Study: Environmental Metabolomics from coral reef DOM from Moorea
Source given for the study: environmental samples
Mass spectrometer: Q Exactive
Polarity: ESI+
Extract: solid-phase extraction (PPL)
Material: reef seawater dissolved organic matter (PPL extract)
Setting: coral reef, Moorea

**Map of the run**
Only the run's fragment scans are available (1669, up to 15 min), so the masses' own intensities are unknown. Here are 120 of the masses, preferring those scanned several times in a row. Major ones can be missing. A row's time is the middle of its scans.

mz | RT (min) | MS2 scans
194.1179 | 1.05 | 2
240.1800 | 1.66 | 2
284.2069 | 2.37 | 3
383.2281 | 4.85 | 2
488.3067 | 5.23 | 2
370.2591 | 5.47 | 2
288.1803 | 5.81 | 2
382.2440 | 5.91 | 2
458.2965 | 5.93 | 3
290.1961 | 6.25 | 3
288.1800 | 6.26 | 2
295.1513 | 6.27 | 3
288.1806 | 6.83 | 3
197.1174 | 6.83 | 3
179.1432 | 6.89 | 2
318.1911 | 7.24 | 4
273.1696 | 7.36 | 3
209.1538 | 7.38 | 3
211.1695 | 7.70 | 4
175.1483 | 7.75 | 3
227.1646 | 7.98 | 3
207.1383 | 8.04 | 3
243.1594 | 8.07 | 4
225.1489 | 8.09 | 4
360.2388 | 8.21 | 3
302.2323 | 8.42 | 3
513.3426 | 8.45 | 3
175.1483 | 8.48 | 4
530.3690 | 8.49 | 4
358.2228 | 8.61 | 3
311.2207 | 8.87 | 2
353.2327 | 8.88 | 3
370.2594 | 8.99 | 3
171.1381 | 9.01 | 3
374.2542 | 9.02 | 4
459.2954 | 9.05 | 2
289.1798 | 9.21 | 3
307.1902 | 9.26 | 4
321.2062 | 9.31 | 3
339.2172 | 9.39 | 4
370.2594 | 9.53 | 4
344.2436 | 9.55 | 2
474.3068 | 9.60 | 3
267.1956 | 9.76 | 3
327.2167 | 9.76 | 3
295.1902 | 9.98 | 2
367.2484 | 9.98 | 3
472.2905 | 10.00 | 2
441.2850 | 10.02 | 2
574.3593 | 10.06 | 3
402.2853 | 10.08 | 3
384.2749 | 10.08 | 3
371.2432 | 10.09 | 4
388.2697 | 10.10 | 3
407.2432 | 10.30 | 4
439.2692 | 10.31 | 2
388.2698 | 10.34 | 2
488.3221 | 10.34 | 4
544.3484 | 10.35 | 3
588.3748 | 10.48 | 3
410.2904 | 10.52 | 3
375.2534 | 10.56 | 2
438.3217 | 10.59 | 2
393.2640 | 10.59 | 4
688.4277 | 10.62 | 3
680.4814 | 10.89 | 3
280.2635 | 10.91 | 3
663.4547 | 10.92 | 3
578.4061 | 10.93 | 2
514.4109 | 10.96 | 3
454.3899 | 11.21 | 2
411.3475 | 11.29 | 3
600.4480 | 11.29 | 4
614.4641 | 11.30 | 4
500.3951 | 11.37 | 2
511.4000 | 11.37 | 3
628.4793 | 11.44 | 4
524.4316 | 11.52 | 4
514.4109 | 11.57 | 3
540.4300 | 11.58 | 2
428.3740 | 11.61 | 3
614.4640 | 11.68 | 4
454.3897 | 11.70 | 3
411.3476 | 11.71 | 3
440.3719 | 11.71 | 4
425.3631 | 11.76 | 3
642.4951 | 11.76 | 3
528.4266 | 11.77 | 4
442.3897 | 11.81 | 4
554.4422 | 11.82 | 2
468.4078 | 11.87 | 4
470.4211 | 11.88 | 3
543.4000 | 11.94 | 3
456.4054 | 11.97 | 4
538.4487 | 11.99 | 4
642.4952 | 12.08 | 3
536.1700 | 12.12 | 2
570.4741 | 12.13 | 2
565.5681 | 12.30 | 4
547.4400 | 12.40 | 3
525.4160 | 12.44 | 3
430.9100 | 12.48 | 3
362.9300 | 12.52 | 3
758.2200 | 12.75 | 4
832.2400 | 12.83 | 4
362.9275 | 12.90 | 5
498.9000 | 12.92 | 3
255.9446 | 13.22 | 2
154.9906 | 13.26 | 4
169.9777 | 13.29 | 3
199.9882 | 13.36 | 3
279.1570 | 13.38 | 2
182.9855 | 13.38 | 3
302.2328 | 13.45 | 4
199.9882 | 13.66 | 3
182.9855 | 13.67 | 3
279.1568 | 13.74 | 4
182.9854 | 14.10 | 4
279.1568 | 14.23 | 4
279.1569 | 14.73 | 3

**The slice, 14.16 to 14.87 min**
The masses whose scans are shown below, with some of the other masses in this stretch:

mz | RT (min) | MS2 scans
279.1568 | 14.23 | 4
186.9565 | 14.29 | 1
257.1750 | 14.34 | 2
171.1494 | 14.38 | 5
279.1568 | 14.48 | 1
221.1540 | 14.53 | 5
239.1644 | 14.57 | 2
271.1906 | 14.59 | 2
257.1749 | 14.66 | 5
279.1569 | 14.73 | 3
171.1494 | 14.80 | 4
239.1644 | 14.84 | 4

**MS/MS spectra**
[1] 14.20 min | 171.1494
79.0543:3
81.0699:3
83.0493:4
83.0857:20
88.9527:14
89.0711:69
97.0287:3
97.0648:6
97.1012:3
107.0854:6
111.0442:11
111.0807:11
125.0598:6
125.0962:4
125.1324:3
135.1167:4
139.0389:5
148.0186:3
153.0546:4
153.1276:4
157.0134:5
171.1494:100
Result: Likely formula C9H18N2O ([M+H]+, ion C9H19N2O+).
Peaks: 79.0543 C6H7+; 81.0699 C6H9+ (loss of C3H10N2O); 83.0493 C5H7O+ (loss of C4H12N2); 83.0857 C6H11+ (loss of C3H8N2O); 89.0711 C3H9N2O+ (loss of C6H10); 97.0648 C6H9O+ (loss of C3H10N2); 97.1012 C7H13+ (loss of C2H6N2O); 107.0854 C8H11+; 111.0807 C7H11O+ (loss of C2H8N2); 125.0962 C8H13O+ (loss of CH6N2); 171.1494 C9H19N2O+ precursor

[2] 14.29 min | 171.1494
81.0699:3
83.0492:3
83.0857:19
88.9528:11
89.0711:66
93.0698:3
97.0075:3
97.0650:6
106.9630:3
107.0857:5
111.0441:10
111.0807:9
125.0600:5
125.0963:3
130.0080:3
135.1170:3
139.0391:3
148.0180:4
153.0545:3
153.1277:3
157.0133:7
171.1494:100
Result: Likely formula C9H18N2O ([M+H]+, ion C9H19N2O+).
Peaks: 81.0699 C6H9+ (loss of C3H10N2O); 83.0492 C5H7O+ (loss of C4H12N2); 83.0857 C6H11+ (loss of C3H8N2O); 89.0711 C3H9N2O+ (loss of C6H10); 93.0698 C7H9+; 97.0650 C6H9O+ (loss of C3H10N2); 107.0857 C8H11+; 111.0807 C7H11O+ (loss of C2H8N2); 125.0963 C8H13O+ (loss of CH6N2); 171.1494 C9H19N2O+ precursor

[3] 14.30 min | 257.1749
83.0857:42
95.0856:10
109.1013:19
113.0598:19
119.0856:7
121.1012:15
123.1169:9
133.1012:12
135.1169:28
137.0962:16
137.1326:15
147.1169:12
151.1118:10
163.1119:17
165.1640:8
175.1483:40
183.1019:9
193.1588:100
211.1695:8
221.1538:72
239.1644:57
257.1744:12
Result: Ion formula C14H25O4+; adduct and structure open.
Peaks: 83.0857 C6H11+ (loss of C8H14O4); 95.0856 C7H11+ (loss of C7H14O4); 109.1013 C8H13+ (loss of C6H12O4); 113.0598 C6H9O2+ (loss of C8H16O2); 119.0856 C9H11+; 133.1012 C10H13+; 137.0962 C9H13O+ (loss of C5H12O3); 137.1326 C10H17+ (loss of C4H8O4); 147.1169 C11H15+; 163.1119 C11H15O+; 165.1640 C12H21+ (loss of C2H4O4); 175.1483 C13H19+; 183.1019 C10H15O3+ (loss of C4H10O); 193.1588 C13H21O+ (loss of CH2O2 + H2O); 211.1695 C13H23O2+ (loss of CH2O2); 221.1538 C14H21O2+ (loss of 2 H2O); 239.1644 C14H23O3+ (loss of H2O); 257.1744 C14H25O4+ precursor

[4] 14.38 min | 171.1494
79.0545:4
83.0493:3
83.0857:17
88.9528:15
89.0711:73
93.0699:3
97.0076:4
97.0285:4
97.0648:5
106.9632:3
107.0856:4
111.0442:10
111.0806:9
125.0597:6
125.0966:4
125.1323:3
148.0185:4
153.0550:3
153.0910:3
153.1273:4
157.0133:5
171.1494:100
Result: Likely formula C9H18N2O ([M+H]+, ion C9H19N2O+).
Peaks: 79.0545 C6H7+; 83.0493 C5H7O+ (loss of C4H12N2); 83.0857 C6H11+ (loss of C3H8N2O); 89.0711 C3H9N2O+ (loss of C6H10); 93.0699 C7H9+; 97.0648 C6H9O+ (loss of C3H10N2); 107.0856 C8H11+; 111.0806 C7H11O+ (loss of C2H8N2); 125.0966 C8H13O+ (loss of CH6N2); 171.1494 C9H19N2O+ precursor

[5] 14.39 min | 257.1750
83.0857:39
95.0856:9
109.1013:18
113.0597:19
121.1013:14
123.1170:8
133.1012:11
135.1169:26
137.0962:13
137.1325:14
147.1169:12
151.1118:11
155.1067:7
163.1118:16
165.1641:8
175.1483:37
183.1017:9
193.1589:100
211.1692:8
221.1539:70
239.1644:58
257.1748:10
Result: Ion formula C14H25O4+; adduct and structure open. Likely class: Fatty Acyls.
Peaks: 83.0857 C6H11+ (loss of C8H14O4); 95.0856 C7H11+ (loss of C7H14O4); 109.1013 C8H13+ (loss of C6H12O4); 113.0597 C6H9O2+ (loss of C8H16O2); 133.1012 C10H13+; 137.0962 C9H13O+ (loss of C5H12O3); 137.1325 C10H17+ (loss of C4H8O4); 147.1169 C11H15+; 155.1067 C9H15O2+ (loss of C5H10O2); 163.1118 C11H15O+; 165.1641 C12H21+ (loss of C2H4O4); 175.1483 C13H19+; 183.1017 C10H15O3+ (loss of C4H10O); 193.1589 C13H21O+ (loss of CH2O2 + H2O); 211.1692 C13H23O2+ (loss of CH2O2); 221.1539 C14H21O2+ (loss of 2 H2O); 239.1644 C14H23O3+ (loss of H2O); 257.1748 C14H25O4+ precursor

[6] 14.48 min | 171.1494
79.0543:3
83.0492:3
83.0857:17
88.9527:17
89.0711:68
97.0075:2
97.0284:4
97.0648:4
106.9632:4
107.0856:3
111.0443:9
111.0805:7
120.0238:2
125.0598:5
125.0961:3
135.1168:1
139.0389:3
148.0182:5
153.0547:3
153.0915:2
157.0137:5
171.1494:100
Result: Likely formula C9H18N2O ([M+H]+, ion C9H19N2O+).
Peaks: 83.0492 C5H7O+ (loss of C4H12N2); 83.0857 C6H11+ (loss of C3H8N2O); 89.0711 C3H9N2O+ (loss of C6H10); 97.0648 C6H9O+ (loss of C3H10N2); 107.0856 C8H11+; 111.0805 C7H11O+ (loss of C2H8N2); 125.0961 C8H13O+ (loss of CH6N2); 171.1494 C9H19N2O+ precursor

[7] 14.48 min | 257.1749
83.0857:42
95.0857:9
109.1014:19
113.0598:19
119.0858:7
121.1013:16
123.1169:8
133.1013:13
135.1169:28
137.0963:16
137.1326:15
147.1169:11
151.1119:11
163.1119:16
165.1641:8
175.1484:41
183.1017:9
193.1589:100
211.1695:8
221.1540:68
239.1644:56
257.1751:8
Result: Ion formula C14H25O4+; adduct and structure open.
Peaks: 83.0857 C6H11+ (loss of C8H14O4); 95.0857 C7H11+ (loss of C7H14O4); 109.1014 C8H13+ (loss of C6H12O4); 113.0598 C6H9O2+ (loss of C8H16O2); 119.0858 C9H11+; 133.1013 C10H13+; 137.0963 C9H13O+ (loss of C5H12O3); 137.1326 C10H17+ (loss of C4H8O4); 147.1169 C11H15+; 163.1119 C11H15O+; 165.1641 C12H21+ (loss of C2H4O4); 175.1484 C13H19+; 183.1017 C10H15O3+ (loss of C4H10O); 193.1589 C13H21O+ (loss of CH2O2 + H2O); 211.1695 C13H23O2+ (loss of CH2O2); 221.1540 C14H21O2+ (loss of 2 H2O); 239.1644 C14H23O3+ (loss of H2O); 257.1751 C14H25O4+ precursor

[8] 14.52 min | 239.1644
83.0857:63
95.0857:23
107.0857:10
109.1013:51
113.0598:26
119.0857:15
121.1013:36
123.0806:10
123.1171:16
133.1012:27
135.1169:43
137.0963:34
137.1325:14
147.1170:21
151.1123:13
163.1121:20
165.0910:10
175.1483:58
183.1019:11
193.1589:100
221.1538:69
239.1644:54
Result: Ion formula C14H23O3+; adduct and structure open.
Peaks: 83.0857 C6H11+ (loss of C8H12O3); 95.0857 C7H11+ (loss of C7H12O3); 107.0857 C8H11+ (loss of C6H12O3); 109.1013 C8H13+ (loss of C6H10O3); 113.0598 C6H9O2+ (loss of C8H14O); 119.0857 C9H11+ (loss of C5H12O3); 123.0806 C8H11O+ (loss of C6H12O2); 133.1012 C10H13+ (loss of C4H10O3); 137.0963 C9H13O+ (loss of C5H10O2); 137.1325 C10H17+ (loss of C4H6O3); 147.1170 C11H15+ (loss of C3H8O3); 163.1121 C11H15O+ (loss of C3H8O2); 165.0910 C10H13O2+ (loss of C4H10O); 175.1483 C13H19+ (loss of CH2O2 + H2O); 183.1019 C10H15O3+ (loss of C4H8); 193.1589 C13H21O+ (loss of CH2O2); 221.1538 C14H21O2+ (loss of H2O); 239.1644 C14H23O3+ precursor

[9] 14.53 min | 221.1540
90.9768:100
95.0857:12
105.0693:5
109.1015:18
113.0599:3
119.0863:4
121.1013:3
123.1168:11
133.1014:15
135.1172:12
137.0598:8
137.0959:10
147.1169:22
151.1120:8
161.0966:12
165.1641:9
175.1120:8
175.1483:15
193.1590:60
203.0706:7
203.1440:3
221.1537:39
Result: Ion formula C14H21O2+; adduct and structure open.
Peaks: 95.0857 C7H11+ (loss of C7H10O2); 105.0693 C8H9+ (loss of C6H12O2); 109.1015 C8H13+ (loss of C6H8O2); 133.1014 C10H13+ (loss of C4H8O2); 137.0598 C8H9O2+ (loss of C6H12); 137.0959 C9H13O+ (loss of C5H8O); 147.1169 C11H15+ (loss of C3H6O2); 161.0966 C11H13O+ (loss of C3H8O); 165.1641 C12H21+ (loss of C2O2); 175.1120 C12H15O+ (loss of C2H6O); 175.1483 C13H19+ (loss of CH2O2); 193.1590 C13H21O+ (loss of CO); 221.1537 C14H21O2+ precursor

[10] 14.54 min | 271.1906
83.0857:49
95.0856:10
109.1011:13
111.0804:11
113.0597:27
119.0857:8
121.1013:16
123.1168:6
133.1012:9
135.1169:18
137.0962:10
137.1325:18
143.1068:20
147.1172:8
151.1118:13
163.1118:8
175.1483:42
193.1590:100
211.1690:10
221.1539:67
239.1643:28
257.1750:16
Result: Likely formula C15H26O4 ([M+H]+, ion C15H27O4+).
Peaks: 83.0857 C6H11+ (loss of C9H16O4); 95.0856 C7H11+ (loss of C8H16O4); 109.1011 C8H13+ (loss of C7H14O4); 111.0804 C7H11O+ (loss of C8H16O3); 113.0597 C6H9O2+ (loss of C9H18O2); 119.0857 C9H11+; 133.1012 C10H13+; 137.0962 C9H13O+ (loss of C6H14O3); 137.1325 C10H17+ (loss of C5H10O4); 143.1068 C8H15O2+ (loss of C7H12O2); 147.1172 C11H15+; 175.1483 C13H19+; 193.1590 C13H21O+ (loss of C2H6O3); 211.1690 C13H23O2+ (loss of C2H4O2); 221.1539 C14H21O2+; 239.1643 C14H23O3+ (loss of CH4O); 257.1750 C14H25O4+ (loss of CH2)

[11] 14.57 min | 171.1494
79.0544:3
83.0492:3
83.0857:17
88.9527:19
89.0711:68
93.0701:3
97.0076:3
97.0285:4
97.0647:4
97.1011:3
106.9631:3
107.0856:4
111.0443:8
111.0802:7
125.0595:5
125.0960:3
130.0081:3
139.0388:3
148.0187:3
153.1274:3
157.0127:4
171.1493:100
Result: Likely formula C9H18N2O ([M+H]+, ion C9H19N2O+).
Peaks: 83.0492 C5H7O+ (loss of C4H12N2); 83.0857 C6H11+ (loss of C3H8N2O); 89.0711 C3H9N2O+ (loss of C6H10); 97.0647 C6H9O+ (loss of C3H10N2); 107.0856 C8H11+; 111.0802 C7H11O+ (loss of C2H8N2); 125.0960 C8H13O+ (loss of CH6N2); 171.1493 C9H19N2O+ precursor

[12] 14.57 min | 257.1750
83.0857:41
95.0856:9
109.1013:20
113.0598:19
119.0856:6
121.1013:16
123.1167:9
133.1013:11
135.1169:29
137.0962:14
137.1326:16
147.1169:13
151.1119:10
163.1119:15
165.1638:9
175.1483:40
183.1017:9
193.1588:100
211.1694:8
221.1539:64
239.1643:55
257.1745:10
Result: Ion formula C14H25O4+; adduct and structure open. Likely class: Fatty Acyls.
Peaks: 83.0857 C6H11+ (loss of C8H14O4); 95.0856 C7H11+ (loss of C7H14O4); 109.1013 C8H13+ (loss of C6H12O4); 113.0598 C6H9O2+ (loss of C8H16O2); 119.0856 C9H11+; 133.1013 C10H13+; 137.0962 C9H13O+ (loss of C5H12O3); 137.1326 C10H17+ (loss of C4H8O4); 147.1169 C11H15+; 163.1119 C11H15O+; 165.1638 C12H21+ (loss of C2H4O4); 175.1483 C13H19+; 183.1017 C10H15O3+ (loss of C4H10O); 193.1588 C13H21O+ (loss of CH2O2 + H2O); 211.1694 C13H23O2+ (loss of CH2O2); 221.1539 C14H21O2+ (loss of 2 H2O); 239.1643 C14H23O3+ (loss of H2O); 257.1745 C14H25O4+ precursor

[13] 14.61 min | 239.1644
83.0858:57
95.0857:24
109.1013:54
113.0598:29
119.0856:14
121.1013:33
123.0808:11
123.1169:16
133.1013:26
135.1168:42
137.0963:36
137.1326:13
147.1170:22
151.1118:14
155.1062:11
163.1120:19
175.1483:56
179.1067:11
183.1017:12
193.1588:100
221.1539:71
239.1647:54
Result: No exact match. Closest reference: 5-(6-Methyl-6-hydroxyheptyl)furan-2(5H)-one, CC(C)(O)CCCCCC1C=CC(=O)O1 ([M+H-H2O]+ 195.1380), shifted by +44.0262 (+C2H4O). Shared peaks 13, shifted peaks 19. Ion formula C14H23O3+. The formula is firmer than the structure.
Peaks: 83.0858 C6H11+ (loss of C8H12O3); 95.0857 C7H11+ (loss of C7H12O3); 109.1013 C8H13+ (loss of C6H10O3); 113.0598 C6H9O2+ (loss of C8H14O); 119.0856 C9H11+ (loss of C5H12O3); 123.0808 C8H11O+ (loss of C6H12O2); 133.1013 C10H13+ (loss of C4H10O3); 137.0963 C9H13O+ (loss of C5H10O2); 147.1170 C11H15+ (loss of C3H8O3); 155.1062 C9H15O2+ (loss of C5H8O); 163.1120 C11H15O+ (loss of C3H8O2); 179.1067 C11H15O2+ (loss of C3H8O); 183.1017 C10H15O3+ (loss of C4H8); 193.1588 C13H21O+ (loss of CH2O2); 221.1539 C14H21O2+ (loss of H2O); 239.1647 C14H23O3+ precursor

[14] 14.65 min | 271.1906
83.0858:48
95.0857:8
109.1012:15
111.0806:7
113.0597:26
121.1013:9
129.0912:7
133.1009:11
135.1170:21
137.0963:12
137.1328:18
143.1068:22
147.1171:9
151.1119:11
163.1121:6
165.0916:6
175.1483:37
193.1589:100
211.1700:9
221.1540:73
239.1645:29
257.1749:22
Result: Likely formula C15H26O4 ([M+H]+, ion C15H27O4+).
Peaks: 83.0858 C6H11+ (loss of C9H16O4); 95.0857 C7H11+ (loss of C8H16O4); 109.1012 C8H13+ (loss of C7H14O4); 111.0806 C7H11O+ (loss of C8H16O3); 113.0597 C6H9O2+ (loss of C9H18O2); 129.0912 C7H13O2+ (loss of C8H14O2); 133.1009 C10H13+; 137.0963 C9H13O+ (loss of C6H14O3); 137.1328 C10H17+ (loss of C5H10O4); 143.1068 C8H15O2+ (loss of C7H12O2); 147.1171 C11H15+; 175.1483 C13H19+; 193.1589 C13H21O+ (loss of C2H6O3); 211.1700 C13H23O2+ (loss of C2H4O2); 221.1540 C14H21O2+; 239.1645 C14H23O3+ (loss of CH4O); 257.1749 C14H25O4+ (loss of CH2)

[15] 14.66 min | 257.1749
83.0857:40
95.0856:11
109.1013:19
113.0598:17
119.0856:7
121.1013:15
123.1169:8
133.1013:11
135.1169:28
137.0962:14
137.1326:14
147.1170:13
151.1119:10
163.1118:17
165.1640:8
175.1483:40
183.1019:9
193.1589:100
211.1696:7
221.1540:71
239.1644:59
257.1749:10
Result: Ion formula C14H25O4+; adduct and structure open.
Peaks: 83.0857 C6H11+ (loss of C8H14O4); 95.0856 C7H11+ (loss of C7H14O4); 109.1013 C8H13+ (loss of C6H12O4); 113.0598 C6H9O2+ (loss of C8H16O2); 119.0856 C9H11+; 133.1013 C10H13+; 137.0962 C9H13O+ (loss of C5H12O3); 137.1326 C10H17+ (loss of C4H8O4); 147.1170 C11H15+; 163.1118 C11H15O+; 165.1640 C12H21+ (loss of C2H4O4); 175.1483 C13H19+; 183.1019 C10H15O3+ (loss of C4H10O); 193.1589 C13H21O+ (loss of CH2O2 + H2O); 211.1696 C13H23O2+ (loss of CH2O2); 221.1540 C14H21O2+ (loss of 2 H2O); 239.1644 C14H23O3+ (loss of H2O); 257.1749 C14H25O4+ precursor

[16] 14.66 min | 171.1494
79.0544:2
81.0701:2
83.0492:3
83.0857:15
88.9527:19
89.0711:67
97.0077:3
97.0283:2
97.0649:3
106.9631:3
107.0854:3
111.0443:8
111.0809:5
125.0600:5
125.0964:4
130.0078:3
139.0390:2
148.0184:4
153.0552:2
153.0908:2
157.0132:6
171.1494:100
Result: Likely formula C9H18N2O ([M+H]+, ion C9H19N2O+).
Peaks: 83.0492 C5H7O+ (loss of C4H12N2); 83.0857 C6H11+ (loss of C3H8N2O); 89.0711 C3H9N2O+ (loss of C6H10); 97.0649 C6H9O+ (loss of C3H10N2); 107.0854 C8H11+; 111.0809 C7H11O+ (loss of C2H8N2); 125.0964 C8H13O+ (loss of CH6N2); 171.1494 C9H19N2O+ precursor

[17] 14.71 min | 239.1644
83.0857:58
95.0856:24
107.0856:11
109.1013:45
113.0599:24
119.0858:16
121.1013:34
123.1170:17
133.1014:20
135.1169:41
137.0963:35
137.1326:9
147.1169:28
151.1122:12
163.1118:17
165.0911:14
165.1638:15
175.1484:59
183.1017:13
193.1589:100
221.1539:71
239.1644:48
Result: Ion formula C14H23O3+; adduct and structure open.
Peaks: 83.0857 C6H11+ (loss of C8H12O3); 95.0856 C7H11+ (loss of C7H12O3); 107.0856 C8H11+ (loss of C6H12O3); 109.1013 C8H13+ (loss of C6H10O3); 113.0599 C6H9O2+ (loss of C8H14O); 119.0858 C9H11+ (loss of C5H12O3); 133.1014 C10H13+ (loss of C4H10O3); 137.0963 C9H13O+ (loss of C5H10O2); 137.1326 C10H17+ (loss of C4H6O3); 147.1169 C11H15+ (loss of C3H8O3); 163.1118 C11H15O+ (loss of C3H8O2); 165.0911 C10H13O2+ (loss of C4H10O); 165.1638 C12H21+ (loss of C2H2O3); 175.1484 C13H19+ (loss of CH2O2 + H2O); 183.1017 C10H15O3+ (loss of C4H8); 193.1589 C13H21O+ (loss of CH2O2); 221.1539 C14H21O2+ (loss of H2O); 239.1644 C14H23O3+ precursor

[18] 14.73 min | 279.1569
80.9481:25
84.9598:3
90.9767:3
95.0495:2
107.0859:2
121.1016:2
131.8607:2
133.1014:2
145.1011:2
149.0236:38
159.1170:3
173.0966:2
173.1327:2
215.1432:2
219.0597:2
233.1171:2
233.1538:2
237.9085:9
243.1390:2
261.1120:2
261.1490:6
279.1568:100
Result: Ion formula C14H24NaO4+; adduct and structure open. Another ion of the same compound would help confirm this.

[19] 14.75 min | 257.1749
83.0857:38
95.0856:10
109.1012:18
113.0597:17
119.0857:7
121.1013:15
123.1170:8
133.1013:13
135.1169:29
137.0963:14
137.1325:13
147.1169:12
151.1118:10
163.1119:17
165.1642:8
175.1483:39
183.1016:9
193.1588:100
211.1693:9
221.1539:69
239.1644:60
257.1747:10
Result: Likely formula C14H24O4 ([M+H]+, ion C14H25O4+).
Peaks: 83.0857 C6H11+ (loss of C8H14O4); 95.0856 C7H11+ (loss of C7H14O4); 109.1012 C8H13+ (loss of C6H12O4); 113.0597 C6H9O2+ (loss of C8H16O2); 119.0857 C9H11+; 133.1013 C10H13+; 137.0963 C9H13O+ (loss of C5H12O3); 137.1325 C10H17+ (loss of C4H8O4); 147.1169 C11H15+; 163.1119 C11H15O+; 165.1642 C12H21+ (loss of C2H4O4); 175.1483 C13H19+; 183.1016 C10H15O3+ (loss of C4H10O); 193.1588 C13H21O+ (loss of CH2O2 + H2O); 211.1693 C13H23O2+ (loss of CH2O2); 221.1539 C14H21O2+ (loss of 2 H2O); 239.1644 C14H23O3+ (loss of H2O); 257.1747 C14H25O4+ precursor

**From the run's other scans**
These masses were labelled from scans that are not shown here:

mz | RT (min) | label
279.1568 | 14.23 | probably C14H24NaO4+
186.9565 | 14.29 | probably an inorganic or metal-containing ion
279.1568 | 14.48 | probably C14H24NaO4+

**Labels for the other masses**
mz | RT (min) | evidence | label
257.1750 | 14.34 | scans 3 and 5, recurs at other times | C14H25O4+ (perhaps background, or a peak's tail)
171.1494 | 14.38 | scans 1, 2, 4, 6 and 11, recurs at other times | probably C9H18N2O [M+H]+ (perhaps background, or a peak's tail)
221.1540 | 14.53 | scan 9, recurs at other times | C14H21O2+ (perhaps background, or a peak's tail)
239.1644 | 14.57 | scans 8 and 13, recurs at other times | C14H23O3+ (perhaps background, or a peak's tail)
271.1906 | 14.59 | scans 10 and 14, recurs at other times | probably C15H26O4 [M+H]+ (perhaps background, or a peak's tail)
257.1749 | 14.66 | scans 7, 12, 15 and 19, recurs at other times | probably C14H24O4 [M+H]+ (perhaps background, or a peak's tail)
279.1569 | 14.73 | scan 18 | probably C14H24NaO4+
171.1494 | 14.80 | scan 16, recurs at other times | probably C9H18N2O [M+H]+ (perhaps background, or a peak's tail)
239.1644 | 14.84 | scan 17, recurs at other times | C14H23O3+ (perhaps background, or a peak's tail)